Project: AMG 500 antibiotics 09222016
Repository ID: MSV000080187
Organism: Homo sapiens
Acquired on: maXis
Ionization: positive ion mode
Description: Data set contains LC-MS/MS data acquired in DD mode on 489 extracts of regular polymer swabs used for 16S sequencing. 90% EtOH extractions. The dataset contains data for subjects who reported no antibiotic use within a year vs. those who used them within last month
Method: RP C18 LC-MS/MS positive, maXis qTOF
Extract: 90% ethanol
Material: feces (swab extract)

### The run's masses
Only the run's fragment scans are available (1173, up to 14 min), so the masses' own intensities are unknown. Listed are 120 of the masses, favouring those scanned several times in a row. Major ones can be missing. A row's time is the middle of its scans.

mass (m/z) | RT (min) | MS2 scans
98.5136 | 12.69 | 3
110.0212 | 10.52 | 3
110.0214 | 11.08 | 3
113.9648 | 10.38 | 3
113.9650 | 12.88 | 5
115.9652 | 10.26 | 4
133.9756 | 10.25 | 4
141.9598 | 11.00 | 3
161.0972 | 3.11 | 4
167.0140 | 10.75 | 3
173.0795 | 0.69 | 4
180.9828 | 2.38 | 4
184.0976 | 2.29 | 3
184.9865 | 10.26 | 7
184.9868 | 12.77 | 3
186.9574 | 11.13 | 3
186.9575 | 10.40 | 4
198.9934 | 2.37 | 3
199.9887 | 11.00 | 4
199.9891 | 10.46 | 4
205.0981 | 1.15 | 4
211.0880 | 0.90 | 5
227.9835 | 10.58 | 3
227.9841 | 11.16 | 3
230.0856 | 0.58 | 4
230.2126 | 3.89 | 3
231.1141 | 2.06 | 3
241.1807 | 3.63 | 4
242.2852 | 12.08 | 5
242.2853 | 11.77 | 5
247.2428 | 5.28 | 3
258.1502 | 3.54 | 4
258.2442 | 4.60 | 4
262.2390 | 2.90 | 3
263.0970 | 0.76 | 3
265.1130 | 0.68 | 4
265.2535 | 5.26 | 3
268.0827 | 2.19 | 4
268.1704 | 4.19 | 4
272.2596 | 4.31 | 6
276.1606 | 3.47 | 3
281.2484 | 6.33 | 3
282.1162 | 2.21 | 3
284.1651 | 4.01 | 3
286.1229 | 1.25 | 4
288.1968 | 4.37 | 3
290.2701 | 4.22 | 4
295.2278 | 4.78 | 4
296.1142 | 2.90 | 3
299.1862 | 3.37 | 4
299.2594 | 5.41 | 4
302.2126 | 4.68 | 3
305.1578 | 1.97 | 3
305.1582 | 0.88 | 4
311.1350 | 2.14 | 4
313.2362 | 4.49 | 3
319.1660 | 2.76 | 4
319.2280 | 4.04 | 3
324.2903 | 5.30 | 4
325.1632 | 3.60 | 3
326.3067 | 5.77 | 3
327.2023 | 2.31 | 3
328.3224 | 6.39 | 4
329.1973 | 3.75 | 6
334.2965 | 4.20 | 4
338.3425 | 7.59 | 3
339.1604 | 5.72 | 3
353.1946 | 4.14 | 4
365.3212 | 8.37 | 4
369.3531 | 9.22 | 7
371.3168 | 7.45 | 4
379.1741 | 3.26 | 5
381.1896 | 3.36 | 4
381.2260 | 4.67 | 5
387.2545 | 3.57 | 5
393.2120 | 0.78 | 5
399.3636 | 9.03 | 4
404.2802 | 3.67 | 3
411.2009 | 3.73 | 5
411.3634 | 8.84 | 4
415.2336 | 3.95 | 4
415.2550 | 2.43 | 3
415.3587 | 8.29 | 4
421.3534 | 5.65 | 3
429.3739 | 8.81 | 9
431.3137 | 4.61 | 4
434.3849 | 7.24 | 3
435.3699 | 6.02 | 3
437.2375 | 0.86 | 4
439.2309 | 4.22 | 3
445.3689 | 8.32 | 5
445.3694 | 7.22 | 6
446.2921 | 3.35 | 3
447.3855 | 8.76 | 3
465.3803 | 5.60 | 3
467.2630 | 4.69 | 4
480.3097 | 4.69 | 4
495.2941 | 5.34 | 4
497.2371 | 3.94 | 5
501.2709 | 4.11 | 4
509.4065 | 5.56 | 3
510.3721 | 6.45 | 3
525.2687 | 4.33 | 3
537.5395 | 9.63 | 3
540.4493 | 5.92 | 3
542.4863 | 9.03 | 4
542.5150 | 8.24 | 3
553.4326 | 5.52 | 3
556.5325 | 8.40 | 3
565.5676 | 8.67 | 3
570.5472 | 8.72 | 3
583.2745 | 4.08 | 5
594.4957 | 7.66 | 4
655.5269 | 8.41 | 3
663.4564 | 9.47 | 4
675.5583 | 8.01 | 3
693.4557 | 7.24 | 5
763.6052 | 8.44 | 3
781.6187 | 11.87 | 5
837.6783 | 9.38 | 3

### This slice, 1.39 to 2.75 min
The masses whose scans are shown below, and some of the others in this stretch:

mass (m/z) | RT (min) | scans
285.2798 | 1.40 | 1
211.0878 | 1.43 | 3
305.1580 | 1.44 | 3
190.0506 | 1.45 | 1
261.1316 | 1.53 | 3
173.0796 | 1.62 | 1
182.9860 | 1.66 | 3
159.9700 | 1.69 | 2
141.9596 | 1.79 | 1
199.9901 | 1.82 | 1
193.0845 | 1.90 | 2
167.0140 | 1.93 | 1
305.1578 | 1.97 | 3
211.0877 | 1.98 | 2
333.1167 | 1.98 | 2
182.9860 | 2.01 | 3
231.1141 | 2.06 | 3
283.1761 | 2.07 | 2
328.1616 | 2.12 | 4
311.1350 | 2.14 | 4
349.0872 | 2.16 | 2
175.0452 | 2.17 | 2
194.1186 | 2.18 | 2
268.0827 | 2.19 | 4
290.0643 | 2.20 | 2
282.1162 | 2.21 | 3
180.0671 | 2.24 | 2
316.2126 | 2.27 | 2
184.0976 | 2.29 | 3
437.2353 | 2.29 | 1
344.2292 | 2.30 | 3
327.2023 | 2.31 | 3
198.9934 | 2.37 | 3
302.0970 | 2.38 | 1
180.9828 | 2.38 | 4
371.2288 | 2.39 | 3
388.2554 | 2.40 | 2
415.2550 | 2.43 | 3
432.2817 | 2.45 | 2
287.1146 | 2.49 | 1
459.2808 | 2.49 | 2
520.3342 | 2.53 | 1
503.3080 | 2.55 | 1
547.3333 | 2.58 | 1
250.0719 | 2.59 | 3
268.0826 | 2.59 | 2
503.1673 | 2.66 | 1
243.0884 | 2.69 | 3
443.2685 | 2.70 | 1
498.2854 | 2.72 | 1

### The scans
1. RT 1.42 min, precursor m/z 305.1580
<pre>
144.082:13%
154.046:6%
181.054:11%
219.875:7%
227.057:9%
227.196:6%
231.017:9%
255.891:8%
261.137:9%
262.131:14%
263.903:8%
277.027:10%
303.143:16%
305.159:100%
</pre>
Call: Tentative composition C12H26NaO7+. Another ion of the same compound would help confirm this.

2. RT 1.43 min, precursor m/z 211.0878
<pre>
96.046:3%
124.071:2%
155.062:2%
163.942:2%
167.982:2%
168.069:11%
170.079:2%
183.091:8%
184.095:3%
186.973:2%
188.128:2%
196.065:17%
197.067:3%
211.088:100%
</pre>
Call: C13H11N2O+; most likely C13H10N2O as [M+H]+. No structure assigned. (p = 0.90).
Possible structures (probability):
Pyocyanin, C[n+]1c2ccccc2nc2c([O-])cccc21 as [M+H]+, p=0.36
C[n+]1c2ccccc2nc2cc(O)ccc21 as [M]+, p=0.09
1-Methoxyphenazine, COc1cccc2nc3ccccc3nc12 as [M+H]+, p=0.06
other, p=0.49
Peak formulas, by exact mass:
155.062 C10H7N2+ (loss of C3H4O)
168.069 C11H8N2+•
196.065 C12H8N2O+•
211.088 C13H11N2O+ (precursor)

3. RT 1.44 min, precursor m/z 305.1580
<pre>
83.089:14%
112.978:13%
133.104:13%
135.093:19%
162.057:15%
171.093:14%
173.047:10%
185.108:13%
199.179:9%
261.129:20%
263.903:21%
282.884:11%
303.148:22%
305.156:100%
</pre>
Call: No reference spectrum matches. No confident formula. Fragments with one fitting formula: 135.093 C8H11N2+.

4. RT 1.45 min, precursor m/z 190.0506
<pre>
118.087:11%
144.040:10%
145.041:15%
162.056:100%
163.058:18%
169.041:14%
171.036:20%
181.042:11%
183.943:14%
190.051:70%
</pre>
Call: Tentatively Kynurenic acid, O=C(O)c1cc(=O)c2ccccc2[nH]1 (C10H7NO3, [M+H]+).

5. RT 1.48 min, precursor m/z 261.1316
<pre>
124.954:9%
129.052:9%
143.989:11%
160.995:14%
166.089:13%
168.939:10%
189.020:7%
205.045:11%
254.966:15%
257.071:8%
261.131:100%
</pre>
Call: The ion is C10H22NaO6+. Another ion of the same compound would help confirm this.

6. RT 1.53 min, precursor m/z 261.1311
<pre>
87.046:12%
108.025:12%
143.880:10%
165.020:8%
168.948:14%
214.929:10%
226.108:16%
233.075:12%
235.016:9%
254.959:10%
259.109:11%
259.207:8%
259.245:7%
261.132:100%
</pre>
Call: Tentative composition C10H22NaO6+. Another ion of the same compound would help confirm this.

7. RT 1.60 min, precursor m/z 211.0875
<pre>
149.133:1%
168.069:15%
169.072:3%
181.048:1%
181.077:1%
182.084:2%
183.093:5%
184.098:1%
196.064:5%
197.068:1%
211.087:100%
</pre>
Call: Level 2: Pyocyanin | C13H10N2O | [M+H]+ | Cn1c2cccc(=O)c-2nc2ccccc21 A positional isomer or stereoisomer could give the same spectrum. Class: Organoheterocyclic compounds / Diazanaphthalenes.
Peak formulas, by exact mass:
168.069 C11H8N2+•
181.077 C12H9N2+ (loss of CH2O)
183.093 C12H11N2+ (loss of CO)
196.064 C12H8N2O+•
211.087 C13H11N2O+ (precursor)

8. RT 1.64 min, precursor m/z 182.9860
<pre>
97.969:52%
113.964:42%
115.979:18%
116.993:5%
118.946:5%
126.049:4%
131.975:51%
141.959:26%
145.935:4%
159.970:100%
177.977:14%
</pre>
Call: Reads as inorganic or metal-containing ion. (p = 0.80)

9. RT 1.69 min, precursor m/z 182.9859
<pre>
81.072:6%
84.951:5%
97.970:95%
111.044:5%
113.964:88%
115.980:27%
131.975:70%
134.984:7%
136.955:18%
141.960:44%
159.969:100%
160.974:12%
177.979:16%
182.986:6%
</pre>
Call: Reads as inorganic or metal-containing ion. (p = 0.80)

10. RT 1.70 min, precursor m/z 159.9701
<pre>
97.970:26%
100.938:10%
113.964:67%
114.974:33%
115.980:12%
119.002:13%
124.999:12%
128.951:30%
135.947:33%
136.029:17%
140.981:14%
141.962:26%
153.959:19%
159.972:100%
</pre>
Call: Reads as inorganic or metal-containing ion. (p = 0.65)

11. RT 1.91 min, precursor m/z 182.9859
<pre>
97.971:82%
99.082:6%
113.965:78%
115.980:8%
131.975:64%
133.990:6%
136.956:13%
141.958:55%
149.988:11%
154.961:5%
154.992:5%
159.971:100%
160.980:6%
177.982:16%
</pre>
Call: Reads as inorganic or metal-containing ion. (p = 0.80)

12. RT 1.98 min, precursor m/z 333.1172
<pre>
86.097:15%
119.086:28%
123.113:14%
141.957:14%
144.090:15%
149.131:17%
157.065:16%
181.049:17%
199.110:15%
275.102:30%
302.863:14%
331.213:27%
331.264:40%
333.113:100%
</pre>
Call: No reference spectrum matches. No confident formula. Fragments with one fitting formula: 86.097 C5H12N+. Commonly read as 86.097 (leucine or isoleucine immonium), though other structures fit.

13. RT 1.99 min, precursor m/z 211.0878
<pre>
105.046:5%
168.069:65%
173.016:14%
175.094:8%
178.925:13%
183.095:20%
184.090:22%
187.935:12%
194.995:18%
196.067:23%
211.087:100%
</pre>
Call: The ion is C13H11N2O+. A better scan would help confirm this.

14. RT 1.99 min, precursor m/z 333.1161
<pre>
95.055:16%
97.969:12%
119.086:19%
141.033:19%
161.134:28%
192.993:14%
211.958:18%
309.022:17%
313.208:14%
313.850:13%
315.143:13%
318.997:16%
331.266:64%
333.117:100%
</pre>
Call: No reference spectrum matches. No confident formula. Fragments with one fitting formula: 161.134 C12H17+, 119.086 C9H11+.

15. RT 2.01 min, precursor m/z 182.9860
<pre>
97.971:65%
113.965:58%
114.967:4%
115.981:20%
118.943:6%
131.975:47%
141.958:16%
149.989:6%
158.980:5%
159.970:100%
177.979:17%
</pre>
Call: Reads as inorganic or metal-containing ion. (p = 0.80)

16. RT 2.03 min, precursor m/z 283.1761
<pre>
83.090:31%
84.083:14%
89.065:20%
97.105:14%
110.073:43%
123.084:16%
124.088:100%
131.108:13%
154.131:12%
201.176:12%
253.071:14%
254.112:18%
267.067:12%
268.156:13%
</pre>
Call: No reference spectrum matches. No confident formula. Fragments with one fitting formula: 131.108 C7H15O2+, 124.088 C6H10N3+.

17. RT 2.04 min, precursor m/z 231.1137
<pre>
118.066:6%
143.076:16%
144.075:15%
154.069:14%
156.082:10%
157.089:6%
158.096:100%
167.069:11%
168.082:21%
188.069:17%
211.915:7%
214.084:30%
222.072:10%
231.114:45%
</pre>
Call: The ion is C13H15N2O2+. A better scan would help confirm this.

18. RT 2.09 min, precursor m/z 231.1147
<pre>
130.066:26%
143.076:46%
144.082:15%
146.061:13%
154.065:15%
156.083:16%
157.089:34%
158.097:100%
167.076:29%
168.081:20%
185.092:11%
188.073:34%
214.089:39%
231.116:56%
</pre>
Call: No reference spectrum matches. No confident formula. Neutral losses: NH3 to 214.089, C2H5NO2 to 156.083. Fragments with one fitting formula: 144.082 C10H10N+, 130.066 C9H8N+. Commonly read as 130.066 (indole methylene), though other structures fit.

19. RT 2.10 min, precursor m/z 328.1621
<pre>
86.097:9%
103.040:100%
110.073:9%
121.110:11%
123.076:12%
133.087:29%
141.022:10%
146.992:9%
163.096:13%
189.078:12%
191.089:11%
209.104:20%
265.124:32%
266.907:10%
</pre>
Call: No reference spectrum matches. No confident formula. Fragments with one fitting formula: 133.087 C6H13O3+, 103.040 C4H7O3+, 86.097 C5H12N+. Commonly read as 133.087 (polyethylene glycol unit), though other structures fit.

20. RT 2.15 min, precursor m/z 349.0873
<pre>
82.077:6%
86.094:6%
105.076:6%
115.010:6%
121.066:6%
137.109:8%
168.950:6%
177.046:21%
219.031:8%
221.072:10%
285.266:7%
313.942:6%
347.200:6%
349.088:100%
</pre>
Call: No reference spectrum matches. No confident formula. Fragments with one fitting formula: 121.066 C8H9O+.

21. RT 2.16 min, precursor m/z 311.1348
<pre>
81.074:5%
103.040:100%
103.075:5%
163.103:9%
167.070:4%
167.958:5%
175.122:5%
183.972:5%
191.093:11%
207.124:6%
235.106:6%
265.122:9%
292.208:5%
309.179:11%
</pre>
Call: Tentative composition C12H23O9+. (p = 0.55).
Peak formulas, by exact mass:
103.040 C4H7O3+
103.075 C5H11O2+
191.093 C8H15O5+
207.124 C9H19O5+

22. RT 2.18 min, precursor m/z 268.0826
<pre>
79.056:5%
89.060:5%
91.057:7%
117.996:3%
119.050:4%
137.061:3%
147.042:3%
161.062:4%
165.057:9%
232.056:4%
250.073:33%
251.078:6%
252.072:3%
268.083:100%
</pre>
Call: Tentative composition C12H14NO6+. (p = 0.55).
Peak formulas, by exact mass:
79.056 C6H7+
89.060 C4H9O2+
119.050 C8H7O+
137.061 C8H9O2+
250.073 C12H12NO5+ (loss of H2O)
268.083 C12H14NO6+ (precursor)

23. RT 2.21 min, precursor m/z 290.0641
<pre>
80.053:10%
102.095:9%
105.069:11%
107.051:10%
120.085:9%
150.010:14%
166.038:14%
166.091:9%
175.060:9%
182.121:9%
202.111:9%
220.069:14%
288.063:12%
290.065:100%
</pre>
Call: The ion is C12H13NNaO6+. Another ion of the same compound would help confirm this.

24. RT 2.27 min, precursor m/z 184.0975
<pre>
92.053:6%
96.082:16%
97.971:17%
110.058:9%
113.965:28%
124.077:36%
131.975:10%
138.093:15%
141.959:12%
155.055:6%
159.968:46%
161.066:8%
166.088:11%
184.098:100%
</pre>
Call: The ion is C9H14NO3+.

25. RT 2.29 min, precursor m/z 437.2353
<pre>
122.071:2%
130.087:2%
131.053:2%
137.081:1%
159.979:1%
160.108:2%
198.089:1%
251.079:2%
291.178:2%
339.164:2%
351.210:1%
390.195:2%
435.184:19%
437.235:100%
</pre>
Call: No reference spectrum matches. No confident formula. Fragments with one fitting formula: 130.087 C6H12NO2+.

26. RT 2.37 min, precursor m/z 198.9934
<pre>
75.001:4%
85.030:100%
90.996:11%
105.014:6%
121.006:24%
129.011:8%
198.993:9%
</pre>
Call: Tentative composition C6H9Cl2O3+. Another ion of the same compound would help confirm this. (p = 0.66).
Peak formulas, by exact mass:
85.030 C4H5O2+
121.006 C4H6ClO2+ (loss of C2H3ClO)
129.011 C6H6ClO+
198.993 C6H9Cl2O3+ (precursor)

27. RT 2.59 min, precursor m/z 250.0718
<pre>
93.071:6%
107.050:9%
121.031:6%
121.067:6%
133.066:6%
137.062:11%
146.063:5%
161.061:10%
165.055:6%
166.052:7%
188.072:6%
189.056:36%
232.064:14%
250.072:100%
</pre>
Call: Tentative composition C12H12NO5+. A better scan would help confirm this. (p = 0.79).
Peak formulas, by exact mass:
93.071 C7H9+
107.050 C7H7O+
121.067 C8H9O+
133.066 C9H9O+
161.061 C10H9O2+ (loss of C2H3NO3)
166.052 C8H8NO3+ (loss of C4H4O2)
188.072 C11H10NO2+ (loss of CH2O3)
189.056 C11H9O3+ (loss of CH3NO2)
250.072 C12H12NO5+ (precursor)

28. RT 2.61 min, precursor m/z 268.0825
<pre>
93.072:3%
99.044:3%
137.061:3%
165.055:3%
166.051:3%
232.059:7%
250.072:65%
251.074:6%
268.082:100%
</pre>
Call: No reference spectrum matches. Tentative formulas, best first: C12H14NO6+, score 0.95. If right, neutral C12H13NO6, [M+H]+. If C12H14NO6+: peaks explained: 250.072 C12H12NO5+, 166.051 C8H8NO3+, 165.055 C9H9O3+, 137.061 C8H9O2+, 99.044 C5H7O2+. Neutral losses: H2O to 250.072.

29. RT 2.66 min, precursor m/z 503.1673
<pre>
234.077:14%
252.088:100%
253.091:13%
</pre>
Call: The ion is C24H27N2O10+. (p = 0.99).
Peak formulas, by exact mass:
234.077 C12H12NO4+
252.088 C12H14NO5+

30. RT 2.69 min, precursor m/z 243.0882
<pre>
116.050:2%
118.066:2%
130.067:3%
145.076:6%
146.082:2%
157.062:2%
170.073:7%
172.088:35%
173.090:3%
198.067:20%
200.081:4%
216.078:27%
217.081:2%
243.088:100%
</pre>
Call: lumichrome, C12H10N4O2, [M+H]+, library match (level 2). SMILES Cc1cc2nc3[nH]c(=O)[nH]c(=O)c3nc2cc1C.
Peak formulas, by exact mass:
118.066 C8H8N+
130.067 C9H8N+
145.076 C9H9N2+ (loss of C3H2N2O2)
172.088 C10H10N3+ (loss of C2HNO2)
198.067 C11H8N3O+ (loss of CH3NO)
216.078 C11H10N3O2+ (loss of HCN)
243.088 C12H11N4O2+ (precursor)

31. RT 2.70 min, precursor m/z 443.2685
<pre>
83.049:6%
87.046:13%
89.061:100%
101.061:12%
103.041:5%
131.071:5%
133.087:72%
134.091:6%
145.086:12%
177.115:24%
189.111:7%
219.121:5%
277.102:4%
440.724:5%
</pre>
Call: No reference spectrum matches. No confident formula. Fragments with one fitting formula: 133.087 C6H13O3+, 101.061 C5H9O2+, 89.061 C4H9O2+, 83.049 C5H7O+. Commonly read as 133.087 (polyethylene glycol unit), 89.061 (polyethylene glycol unit), though other structures fit.

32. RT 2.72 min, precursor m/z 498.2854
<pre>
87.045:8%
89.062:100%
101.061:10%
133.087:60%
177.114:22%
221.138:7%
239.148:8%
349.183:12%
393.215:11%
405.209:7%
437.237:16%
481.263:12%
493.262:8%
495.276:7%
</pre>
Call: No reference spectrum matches. No confident formula. Fragments with one fitting formula: 133.087 C6H13O3+. Commonly read as 133.087 (polyethylene glycol unit), though other structures fit.

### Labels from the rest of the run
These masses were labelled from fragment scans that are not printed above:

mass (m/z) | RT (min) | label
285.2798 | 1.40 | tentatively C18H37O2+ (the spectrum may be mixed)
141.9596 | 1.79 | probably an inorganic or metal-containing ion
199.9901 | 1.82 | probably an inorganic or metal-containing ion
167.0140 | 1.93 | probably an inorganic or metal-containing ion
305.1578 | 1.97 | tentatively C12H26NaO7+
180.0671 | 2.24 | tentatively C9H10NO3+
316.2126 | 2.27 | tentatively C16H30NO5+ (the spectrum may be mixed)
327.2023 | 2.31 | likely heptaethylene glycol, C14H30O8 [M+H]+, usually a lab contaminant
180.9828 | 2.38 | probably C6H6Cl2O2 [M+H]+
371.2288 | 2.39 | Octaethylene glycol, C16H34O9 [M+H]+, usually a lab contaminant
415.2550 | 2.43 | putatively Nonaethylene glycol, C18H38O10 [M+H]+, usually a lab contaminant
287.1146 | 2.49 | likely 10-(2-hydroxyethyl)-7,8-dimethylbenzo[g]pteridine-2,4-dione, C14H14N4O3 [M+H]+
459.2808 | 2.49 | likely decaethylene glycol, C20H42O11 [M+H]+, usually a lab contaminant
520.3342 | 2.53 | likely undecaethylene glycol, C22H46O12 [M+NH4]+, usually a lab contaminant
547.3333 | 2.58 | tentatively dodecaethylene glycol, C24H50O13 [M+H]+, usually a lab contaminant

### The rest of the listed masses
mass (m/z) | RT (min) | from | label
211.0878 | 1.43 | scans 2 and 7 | putatively Pyocyanin, C13H10N2O [M+H]+
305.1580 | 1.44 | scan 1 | tentatively C12H26NaO7+
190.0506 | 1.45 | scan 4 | tentatively Kynurenic acid, C10H7NO3 [M+H]+
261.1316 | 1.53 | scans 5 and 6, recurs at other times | probably C10H22NaO6+ (perhaps background, or a peak's tail)
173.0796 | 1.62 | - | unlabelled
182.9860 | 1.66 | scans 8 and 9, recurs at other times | probably an inorganic or metal-containing ion (perhaps background, or a peak's tail)
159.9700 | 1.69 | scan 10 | probably an inorganic or metal-containing ion
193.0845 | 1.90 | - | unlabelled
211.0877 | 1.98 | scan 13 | probably C13H11N2O+
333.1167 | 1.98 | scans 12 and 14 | unlabelled
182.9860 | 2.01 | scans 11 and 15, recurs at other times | probably an inorganic or metal-containing ion (perhaps background, or a peak's tail)
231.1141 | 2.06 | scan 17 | probably C13H15N2O2+
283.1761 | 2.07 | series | likely an ethoxylated polymer, in a series with steps of C2H4O
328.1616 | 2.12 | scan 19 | unlabelled
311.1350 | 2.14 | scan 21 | tentatively C12H23O9+
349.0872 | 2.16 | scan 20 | unlabelled
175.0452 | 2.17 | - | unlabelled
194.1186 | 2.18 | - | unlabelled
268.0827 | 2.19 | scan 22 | tentatively C12H14NO6+
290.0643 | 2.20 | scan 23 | probably C12H13NNaO6+
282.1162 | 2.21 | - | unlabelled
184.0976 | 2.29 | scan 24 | probably C9H14NO3+
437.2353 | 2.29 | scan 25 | unlabelled
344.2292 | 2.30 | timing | probably [M+NH4]+ of the molecule that gives 327.2023 (likely heptaethylene glycol), usually a lab contaminant
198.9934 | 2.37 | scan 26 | tentatively C6H9Cl2O3+
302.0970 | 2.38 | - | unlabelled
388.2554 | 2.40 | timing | probably [M+NH4]+ of the molecule that gives 371.2288 (Octaethylene glycol), usually a lab contaminant
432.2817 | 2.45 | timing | probably [M+NH4]+ of the molecule that gives 415.2550 (putatively Nonaethylene glycol), usually a lab contaminant
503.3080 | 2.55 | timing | probably [M+H]+ of the molecule that gives 520.3342 (likely undecaethylene glycol), usually a lab contaminant
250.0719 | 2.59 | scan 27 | tentatively C12H12NO5+
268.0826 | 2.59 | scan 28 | unlabelled
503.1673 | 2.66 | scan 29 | C24H27N2O10+
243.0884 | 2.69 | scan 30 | putatively lumichrome, C12H10N4O2 [M+H]+
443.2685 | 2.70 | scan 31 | unlabelled
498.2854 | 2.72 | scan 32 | unlabelled

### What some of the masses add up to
- At 2.31 min, 2 masses probably come from one molecule, likely heptaethylene glycol (C14H30O8), usually a lab contaminant: 327.2023 [M+H]+ and 344.2292 [M+NH4]+.
- At 2.39 min, 2 masses probably come from one molecule, Octaethylene glycol (C16H34O9), usually a lab contaminant: 371.2288 [M+H]+ and 388.2554 [M+NH4]+.
- At 2.43 min, 2 masses probably come from one molecule, putatively Nonaethylene glycol (C18H38O10), usually a lab contaminant: 415.2550 [M+H]+ and 432.2817 [M+NH4]+.
- At 2.53 min, 2 masses probably come from one molecule, likely undecaethylene glycol (C22H46O12), usually a lab contaminant: 520.3342 [M+NH4]+ and 503.3080 [M+H]+.